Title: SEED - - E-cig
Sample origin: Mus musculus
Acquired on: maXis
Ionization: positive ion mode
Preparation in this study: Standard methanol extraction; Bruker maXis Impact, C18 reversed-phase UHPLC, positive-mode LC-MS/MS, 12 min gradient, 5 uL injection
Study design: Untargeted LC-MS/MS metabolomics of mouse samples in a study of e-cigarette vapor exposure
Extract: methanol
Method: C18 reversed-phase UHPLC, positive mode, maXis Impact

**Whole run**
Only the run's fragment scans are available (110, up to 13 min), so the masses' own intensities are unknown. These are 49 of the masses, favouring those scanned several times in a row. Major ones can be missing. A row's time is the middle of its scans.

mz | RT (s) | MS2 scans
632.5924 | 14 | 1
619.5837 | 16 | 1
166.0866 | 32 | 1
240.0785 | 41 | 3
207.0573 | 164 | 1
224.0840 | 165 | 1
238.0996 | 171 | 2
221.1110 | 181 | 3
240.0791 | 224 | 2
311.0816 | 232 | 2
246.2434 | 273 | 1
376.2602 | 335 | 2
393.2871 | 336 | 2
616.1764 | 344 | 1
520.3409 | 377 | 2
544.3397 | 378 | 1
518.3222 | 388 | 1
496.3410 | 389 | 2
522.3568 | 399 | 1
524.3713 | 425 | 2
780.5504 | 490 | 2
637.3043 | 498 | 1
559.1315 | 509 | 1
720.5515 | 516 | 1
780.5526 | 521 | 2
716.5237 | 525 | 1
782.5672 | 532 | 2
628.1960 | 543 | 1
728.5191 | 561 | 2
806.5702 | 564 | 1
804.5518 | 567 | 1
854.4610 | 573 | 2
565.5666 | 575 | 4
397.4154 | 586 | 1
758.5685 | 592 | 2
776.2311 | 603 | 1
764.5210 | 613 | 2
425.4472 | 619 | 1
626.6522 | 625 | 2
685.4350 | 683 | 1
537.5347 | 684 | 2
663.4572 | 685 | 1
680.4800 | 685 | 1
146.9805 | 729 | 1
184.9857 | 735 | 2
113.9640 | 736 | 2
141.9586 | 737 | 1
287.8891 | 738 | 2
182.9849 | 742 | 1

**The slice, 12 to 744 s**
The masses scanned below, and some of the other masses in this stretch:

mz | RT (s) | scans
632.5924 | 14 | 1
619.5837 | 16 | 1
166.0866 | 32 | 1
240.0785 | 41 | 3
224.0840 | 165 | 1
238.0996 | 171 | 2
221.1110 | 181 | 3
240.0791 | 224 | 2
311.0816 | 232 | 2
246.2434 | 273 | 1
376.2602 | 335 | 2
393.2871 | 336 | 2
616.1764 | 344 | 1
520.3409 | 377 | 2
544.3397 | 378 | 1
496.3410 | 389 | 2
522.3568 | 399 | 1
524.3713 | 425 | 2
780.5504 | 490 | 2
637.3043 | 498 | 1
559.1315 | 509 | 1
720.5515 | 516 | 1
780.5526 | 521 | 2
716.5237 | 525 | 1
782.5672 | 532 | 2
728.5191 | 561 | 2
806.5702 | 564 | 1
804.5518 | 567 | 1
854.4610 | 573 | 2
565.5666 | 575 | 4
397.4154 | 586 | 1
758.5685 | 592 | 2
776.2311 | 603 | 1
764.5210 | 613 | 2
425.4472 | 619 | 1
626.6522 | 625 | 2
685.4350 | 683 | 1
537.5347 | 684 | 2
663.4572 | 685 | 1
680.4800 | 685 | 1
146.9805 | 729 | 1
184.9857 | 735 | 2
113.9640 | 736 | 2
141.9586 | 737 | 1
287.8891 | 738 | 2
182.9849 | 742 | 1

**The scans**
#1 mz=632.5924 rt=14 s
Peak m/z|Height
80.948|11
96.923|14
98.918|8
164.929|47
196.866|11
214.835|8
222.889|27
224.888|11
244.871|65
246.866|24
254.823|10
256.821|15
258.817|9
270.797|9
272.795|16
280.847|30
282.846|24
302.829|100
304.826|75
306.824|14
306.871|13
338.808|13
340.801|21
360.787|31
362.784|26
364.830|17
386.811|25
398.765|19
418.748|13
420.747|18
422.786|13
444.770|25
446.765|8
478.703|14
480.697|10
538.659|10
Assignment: Reads as inorganic or metal-containing ion. Confidence 0.80.

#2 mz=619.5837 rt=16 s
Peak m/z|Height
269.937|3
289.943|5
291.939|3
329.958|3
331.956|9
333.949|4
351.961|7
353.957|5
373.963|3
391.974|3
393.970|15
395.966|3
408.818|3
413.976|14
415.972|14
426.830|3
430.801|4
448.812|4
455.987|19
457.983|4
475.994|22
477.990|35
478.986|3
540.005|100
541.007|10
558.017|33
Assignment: Reads as inorganic or metal-containing ion. Confidence 0.80.

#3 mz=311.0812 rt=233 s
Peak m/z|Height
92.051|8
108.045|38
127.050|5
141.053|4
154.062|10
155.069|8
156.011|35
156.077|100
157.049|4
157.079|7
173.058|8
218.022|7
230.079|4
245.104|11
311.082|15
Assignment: Likely Sulfadimethoxine, COc1cc(NS(=O)(=O)c2ccc(N)cc2)nc(OC)n1 (C12H14N4O4S, [M+H]+). Confidence 0.79.
Chance of each structure for C12H14N4O4S [M+H]+: Sulfadimethoxine, COc1cc(NS(=O)(=O)c2ccc(N)cc2)nc(OC)n1, p=0.79; sulphamoprine, COc1cc(OC)nc(NS(=O)(=O)c2ccc(N)cc2)n1, p=0.09; Sulfadoxine, COc1ncnc(NS(=O)(=O)c2ccc(N)cc2)c1OC, p=0.05; not listed, p=0.07
Fragment ions: 311.082: C12H15N4O4S+ precursor; 245.104: C12H13N4O2+ (loss of H2O2S); 156.077: C6H10N3O2+ (*Nc1cc(OC)nc(OC)n1); 156.011: C6H6NO2S+ (*S(=O)(=O)c1ccc(N)cc1); 154.062: C6H8N3O2+ (*Nc1cc(OC)nc(OC)n1); 127.050: C5H7N2O2+; 108.045: C6H6NO+; 92.051: C6H6N+ (*c1ccc(N)cc1)

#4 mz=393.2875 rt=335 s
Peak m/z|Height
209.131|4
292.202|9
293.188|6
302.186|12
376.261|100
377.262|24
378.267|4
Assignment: [M+NH4]+ of C21H33N3O3; best candidate, uncertain: CC(C)(C)C(=O)Nc1cc(NC(=O)C(C)(C)C)cc(NC(=O)C(C)(C)C)c1. Confidence 0.67.
Chance of each structure for C21H33N3O3 [M+NH4]+: CC(C)(C)C(=O)Nc1cc(NC(=O)C(C)(C)C)cc(NC(=O)C(C)(C)C)c1, p=0.67; N-[3,5-bis(2-methylbutanoylamino)phenyl]-2-methylbutanamide, CCC(C)C(=O)Nc1cc(NC(=O)C(C)CC)cc(NC(=O)C(C)CC)c1, p=0.05; not listed, p=0.28
Fragment ions: 376.261: C21H34N3O3+ (loss of NH3); 293.188: C16H25N2O3+; 292.202: C16H26N3O2+

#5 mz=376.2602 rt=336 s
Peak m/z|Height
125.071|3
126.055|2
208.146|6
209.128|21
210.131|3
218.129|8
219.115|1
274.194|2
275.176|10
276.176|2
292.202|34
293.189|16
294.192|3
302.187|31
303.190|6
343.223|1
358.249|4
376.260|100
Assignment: Appears at about the same time as scan 4, and the two masses fit one molecule, C21H33N3O3, as [M+NH4]+ there and [M+H]+ here. Likely CC(C)(C)C(=O)Nc1cc(NC(=O)C(C)(C)C)cc(NC(=O)C(C)(C)C)c1 (C21H33N3O3, [M+H]+). Confidence 0.70.
Chance of each structure for C21H33N3O3 [M+H]+: CC(C)(C)C(=O)Nc1cc(NC(=O)C(C)(C)C)cc(NC(=O)C(C)(C)C)c1, p=0.70; not listed, p=0.30
Fragment ions: 376.260: C21H34N3O3+ precursor; 358.249: C21H32N3O2+ (loss of H2O); 302.187: C17H24N3O2+ (loss of C4H10O); 292.202: C16H26N3O2+ (*Nc1cc(NC(=O)C(C)(C)C)cc(NC(=O)C(C)(C)C)c1); 276.176: C20H22N+; 275.176: C16H23N2O2+ (*c1cc(NC(=O)C(C)(C)C)cc(NC(=O)C(C)(C)C)c1); 218.129: C12H16N3O+; 209.128: C11H17N2O2+; 126.055: C6H8NO2+; 125.071: C6H9N2O+

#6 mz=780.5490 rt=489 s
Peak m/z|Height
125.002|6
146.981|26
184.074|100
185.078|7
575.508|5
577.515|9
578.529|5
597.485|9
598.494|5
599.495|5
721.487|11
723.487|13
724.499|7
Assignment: Best ion formula, uncertain: C42H80NNaO8P+. Confidence 0.62.
Fragment ions: 146.981: C2H5NaO4P+

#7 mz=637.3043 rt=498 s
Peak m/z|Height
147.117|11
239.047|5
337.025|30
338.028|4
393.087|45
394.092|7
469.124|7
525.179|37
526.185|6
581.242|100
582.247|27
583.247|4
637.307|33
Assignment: Best ion formula, uncertain: C33H51O8P2+. Confidence 0.58.
Chance of each structure for C33H50O8P2 [M+H]+: CC(C)(C)c1ccc(OP2(=O)OCC3(CO2)COP(=O)(Oc2ccc(C(C)(C)C)cc2C(C)(C)C)OC3)c(C(C)(C)C)c1, p=0.47; not listed, p=0.53
Fragment ions: 637.307: C33H51O8P2+ precursor; 581.242: C29H43O8P2+ (loss of C4H8); 525.179: C25H35O8P2+; 393.087: C15H23O8P2+; 147.117: C11H15+

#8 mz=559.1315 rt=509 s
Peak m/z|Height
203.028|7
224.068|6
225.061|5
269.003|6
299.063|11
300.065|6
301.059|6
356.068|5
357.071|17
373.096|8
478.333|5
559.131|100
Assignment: Reads as siloxane background ion. This scan alone may not settle the call. Confidence 0.93.

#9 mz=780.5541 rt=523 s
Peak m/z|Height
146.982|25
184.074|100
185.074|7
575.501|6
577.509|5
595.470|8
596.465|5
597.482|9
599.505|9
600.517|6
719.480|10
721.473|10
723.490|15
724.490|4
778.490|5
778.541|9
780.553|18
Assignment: Best ion formula, uncertain: C42H80NNaO8P+. Confidence 0.62.
Fragment ions: 780.553: C42H80NNaO8P+ precursor; 724.490: C38H72NNaO8P+ (loss of C4H8); 723.490: C39H73NaO8P+ (loss of C3H7N); 146.982: C2H5NaO4P+

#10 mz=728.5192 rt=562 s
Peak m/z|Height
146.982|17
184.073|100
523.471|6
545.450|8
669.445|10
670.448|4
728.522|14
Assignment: Best ion formula, uncertain: C38H76NNaO8P+. Confidence 0.87. Likely class: Glycerophospholipids.
Fragment ions: 728.522: C38H76NNaO8P+ precursor; 669.445: C35H67NaO8P+ (loss of C3H9N); 146.982: C2H5NaO4P+

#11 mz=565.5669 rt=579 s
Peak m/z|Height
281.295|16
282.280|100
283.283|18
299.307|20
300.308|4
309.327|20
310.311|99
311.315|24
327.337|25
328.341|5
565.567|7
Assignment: Likely N-[2-(hexadecanoylamino)ethyl]octadecanamide, CCCCCCCCCCCCCCCCCC(=O)NCCNC(=O)CCCCCCCCCCCCCCC or a close isomer (C36H72N2O2, [M+H]+). Confidence 0.73. Likely class: Fatty Acyls.
Fragment ions: 565.567: C36H73N2O2+ precursor; 327.337: C20H43N2O+; 310.311: C20H40NO+; 309.327: C20H41N2+; 299.307: C18H39N2O+; 282.280: C18H36NO+; 281.295: C18H37N2+

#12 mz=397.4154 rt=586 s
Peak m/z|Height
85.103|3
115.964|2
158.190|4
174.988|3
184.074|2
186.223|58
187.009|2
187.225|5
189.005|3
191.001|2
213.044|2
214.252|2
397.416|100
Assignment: [M+H]+ of C25H52N2O; a weak lead is 1,3-didodecylurea, CCCCCCCCCCCCNC(=O)NCCCCCCCCCCCC or something close to it. Confidence 0.65.
Fragment ions: 397.416: C25H53N2O+ precursor; 186.223: C12H28N+; 158.190: C10H24N+; 85.103: C6H13+

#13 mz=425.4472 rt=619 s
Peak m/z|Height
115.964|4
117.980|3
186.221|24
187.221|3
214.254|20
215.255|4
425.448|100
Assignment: Likely 1-dodecyl-3-tetradecylurea, CCCCCCCCCCCCCCNC(=O)NCCCCCCCCCCCC or a close isomer (C27H56N2O, [M+H]+). Confidence 0.74.
Fragment ions: 425.448: C27H57N2O+ precursor; 214.254: C14H32N+; 186.221: C12H28N+

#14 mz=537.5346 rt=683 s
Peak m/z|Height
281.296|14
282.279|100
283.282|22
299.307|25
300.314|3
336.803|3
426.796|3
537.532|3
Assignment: [M+H]+ of C34H68N2O2; a weak lead is N-[2-(hexadecanoylamino)ethyl]hexadecanamide, CCCCCCCCCCCCCCCC(=O)NCCNC(=O)CCCCCCCCCCCCCCC or something close to it. Confidence 0.68.
Fragment ions: 537.532: C34H69N2O2+ precursor; 299.307: C18H39N2O+; 282.279: C18H36NO+; 281.296: C18H37N2+

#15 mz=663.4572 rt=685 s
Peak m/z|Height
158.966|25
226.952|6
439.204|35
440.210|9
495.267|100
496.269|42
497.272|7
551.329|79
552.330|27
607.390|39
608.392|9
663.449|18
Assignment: Putatively Tris(2,4-di-tert-butylphenyl)phosphate (C42H63O4P, [M+H]+): CC(C)(C)c1ccc(OP(=O)(Oc2ccc(C(C)(C)C)cc2C(C)(C)C)Oc2ccc(C(C)(C)C)cc2C(C)(C)C)c(C(C)(C)C)c1.
Fragment ions: 663.449: C42H64O4P+ precursor; 607.390: C38H56O4P+ (loss of C4H8); 551.329: C34H48O4P+; 495.267: C30H40O4P+; 439.204: C26H32O4P+

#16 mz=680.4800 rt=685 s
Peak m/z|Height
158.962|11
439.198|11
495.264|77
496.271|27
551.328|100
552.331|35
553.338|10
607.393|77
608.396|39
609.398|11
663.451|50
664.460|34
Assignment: Comes out with scan 15, and together they fit one molecule, C42H63O4P, as [M+H]+ there and [M+NH4]+ here. Likely Tris(2,4-di-tert-butylphenyl)phosphate, CC(C)(C)c1ccc(OP(=O)(Oc2ccc(C(C)(C)C)cc2C(C)(C)C)Oc2ccc(C(C)(C)C)cc2C(C)(C)C)c(C(C)(C)C)c1 (C42H63O4P, [M+NH4]+). Confidence 0.75. Likely class: Organic phosphoric acids and derivatives.
Chance of each structure for C42H63O4P [M+NH4]+: Tris(2,4-di-tert-butylphenyl)phosphate, CC(C)(C)c1ccc(OP(=O)(Oc2ccc(C(C)(C)C)cc2C(C)(C)C)Oc2ccc(C(C)(C)C)cc2C(C)(C)C)c(C(C)(C)C)c1, p=0.75; not listed, p=0.25
Fragment ions: 663.451: C42H64O4P+ (loss of NH3); 607.393: C38H56O4P+ (loss of C4H11N); 551.328: C34H48O4P+; 495.264: C30H40O4P+

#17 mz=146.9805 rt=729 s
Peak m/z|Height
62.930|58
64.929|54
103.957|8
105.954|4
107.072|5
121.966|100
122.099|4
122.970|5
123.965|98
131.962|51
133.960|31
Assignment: Reads as inorganic or metal-containing ion. Confidence 0.80.

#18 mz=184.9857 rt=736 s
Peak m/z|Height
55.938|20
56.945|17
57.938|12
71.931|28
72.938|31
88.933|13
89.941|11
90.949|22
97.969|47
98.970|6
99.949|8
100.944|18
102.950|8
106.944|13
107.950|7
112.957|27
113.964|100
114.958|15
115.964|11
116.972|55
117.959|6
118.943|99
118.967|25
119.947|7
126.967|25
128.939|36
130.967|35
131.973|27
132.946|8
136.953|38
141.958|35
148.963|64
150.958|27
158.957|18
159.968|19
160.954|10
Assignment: Reads as inorganic or metal-containing ion. Confidence 0.80.

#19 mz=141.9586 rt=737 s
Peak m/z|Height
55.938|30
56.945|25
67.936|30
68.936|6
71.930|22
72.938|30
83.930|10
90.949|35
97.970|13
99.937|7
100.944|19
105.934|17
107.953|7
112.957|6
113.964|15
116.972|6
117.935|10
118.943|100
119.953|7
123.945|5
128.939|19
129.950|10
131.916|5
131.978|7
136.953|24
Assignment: Neutral losses: CO to 113.964, CO2 to 97.970.

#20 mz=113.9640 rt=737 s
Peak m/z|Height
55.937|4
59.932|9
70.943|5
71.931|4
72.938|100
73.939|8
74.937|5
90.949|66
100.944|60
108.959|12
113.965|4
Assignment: Reads as inorganic or metal-containing ion. Confidence 0.80.

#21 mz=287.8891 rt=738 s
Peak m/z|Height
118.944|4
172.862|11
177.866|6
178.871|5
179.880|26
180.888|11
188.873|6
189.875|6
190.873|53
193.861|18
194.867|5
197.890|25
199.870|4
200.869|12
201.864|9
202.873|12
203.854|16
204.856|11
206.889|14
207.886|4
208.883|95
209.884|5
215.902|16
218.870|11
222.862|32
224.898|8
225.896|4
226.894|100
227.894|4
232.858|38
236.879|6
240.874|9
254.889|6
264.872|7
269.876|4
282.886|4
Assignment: Reads as inorganic or metal-containing ion. Confidence 0.80.

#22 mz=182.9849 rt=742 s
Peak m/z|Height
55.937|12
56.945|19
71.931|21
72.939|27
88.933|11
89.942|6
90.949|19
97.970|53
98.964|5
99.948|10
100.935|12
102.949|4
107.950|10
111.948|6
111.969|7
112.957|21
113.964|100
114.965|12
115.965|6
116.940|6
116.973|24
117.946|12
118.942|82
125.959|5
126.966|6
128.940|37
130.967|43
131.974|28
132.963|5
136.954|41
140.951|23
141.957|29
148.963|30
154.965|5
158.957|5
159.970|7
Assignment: Reads as inorganic or metal-containing ion. Confidence 0.80.

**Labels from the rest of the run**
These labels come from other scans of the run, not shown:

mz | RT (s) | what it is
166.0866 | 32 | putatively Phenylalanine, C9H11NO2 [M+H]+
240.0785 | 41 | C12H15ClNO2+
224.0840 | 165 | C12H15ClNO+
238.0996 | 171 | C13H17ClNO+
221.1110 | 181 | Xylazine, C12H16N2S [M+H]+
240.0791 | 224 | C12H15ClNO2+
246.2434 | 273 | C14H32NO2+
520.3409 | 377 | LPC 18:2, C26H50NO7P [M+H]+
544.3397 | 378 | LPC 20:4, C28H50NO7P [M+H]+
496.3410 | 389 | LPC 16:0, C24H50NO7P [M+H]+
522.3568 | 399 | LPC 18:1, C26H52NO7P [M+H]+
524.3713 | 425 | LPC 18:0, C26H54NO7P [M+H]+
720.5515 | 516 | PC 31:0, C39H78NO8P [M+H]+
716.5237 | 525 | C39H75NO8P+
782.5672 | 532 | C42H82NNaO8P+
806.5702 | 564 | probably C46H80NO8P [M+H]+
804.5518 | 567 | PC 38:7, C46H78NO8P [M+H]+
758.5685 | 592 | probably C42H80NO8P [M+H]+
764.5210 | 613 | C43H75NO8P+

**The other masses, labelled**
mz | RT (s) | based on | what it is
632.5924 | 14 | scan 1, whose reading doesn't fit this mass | unknown
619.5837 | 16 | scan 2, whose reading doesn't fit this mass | unknown
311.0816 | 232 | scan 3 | likely Sulfadimethoxine, C12H14N4O4S [M+H]+, often an added standard
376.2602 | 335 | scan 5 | likely CC(C)(C)C(=O)Nc1cc(NC(=O)C(C)(C)C)cc(NC(=O)C(C)(C)C)c1, C21H33N3O3 [M+H]+, usually a lab contaminant
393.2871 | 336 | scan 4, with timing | probably [M+NH4]+ of the molecule that gives 376.2602 (C21H33N3O3), usually a lab contaminant
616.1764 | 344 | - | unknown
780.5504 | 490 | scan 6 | tentatively C42H80NNaO8P+
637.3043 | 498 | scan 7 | tentatively C33H51O8P2+
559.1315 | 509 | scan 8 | probably a siloxane background ion
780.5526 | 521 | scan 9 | tentatively C42H80NNaO8P+
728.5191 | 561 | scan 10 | tentatively C38H76NNaO8P+
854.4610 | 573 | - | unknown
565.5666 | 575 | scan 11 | likely N-[2-(hexadecanoylamino)ethyl]octadecanamide or an isomer, C36H72N2O2 [M+H]+, usually a lab contaminant
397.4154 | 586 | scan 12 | tentatively 1,3-didodecylurea or an isomer, C25H52N2O [M+H]+, usually a lab contaminant
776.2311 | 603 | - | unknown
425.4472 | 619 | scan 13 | likely 1-dodecyl-3-tetradecylurea or an isomer, C27H56N2O [M+H]+, usually a lab contaminant
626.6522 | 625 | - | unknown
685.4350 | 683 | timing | probably [M+Na]+ of the molecule that gives 663.4572 (putatively Tris(2,4-di-tert-butylphenyl)phosphate), usually a lab contaminant
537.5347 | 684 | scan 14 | tentatively N-[2-(hexadecanoylamino)ethyl]hexadecanamide or an isomer, C34H68N2O2 [M+H]+, usually a lab contaminant
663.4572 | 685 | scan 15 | putatively Tris(2,4-di-tert-butylphenyl)phosphate, C42H63O4P [M+H]+, usually a lab contaminant
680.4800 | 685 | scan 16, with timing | probably [M+NH4]+ of the molecule that gives 663.4572 (putatively Tris(2,4-di-tert-butylphenyl)phosphate), usually a lab contaminant
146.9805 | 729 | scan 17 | probably an inorganic or metal-containing ion
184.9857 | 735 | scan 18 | probably an inorganic or metal-containing ion
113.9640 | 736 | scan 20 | probably an inorganic or metal-containing ion
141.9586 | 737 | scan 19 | unknown
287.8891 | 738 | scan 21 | probably an inorganic or metal-containing ion
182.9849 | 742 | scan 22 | probably an inorganic or metal-containing ion

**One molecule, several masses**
- At 335 s, 2 masses probably come from one molecule, likely CC(C)(C)C(=O)Nc1cc(NC(=O)C(C)(C)C)cc(NC(=O)C(C)(C)C)c1 (C21H33N3O3), usually a lab contaminant: 376.2602 [M+H]+ and 393.2871 [M+NH4]+.
- At 685 s, 3 masses probably come from one molecule, putatively Tris(2,4-di-tert-butylphenyl)phosphate (C42H63O4P), usually a lab contaminant: 663.4572 [M+H]+, 685.4350 [M+Na]+ and 680.4800 [M+NH4]+.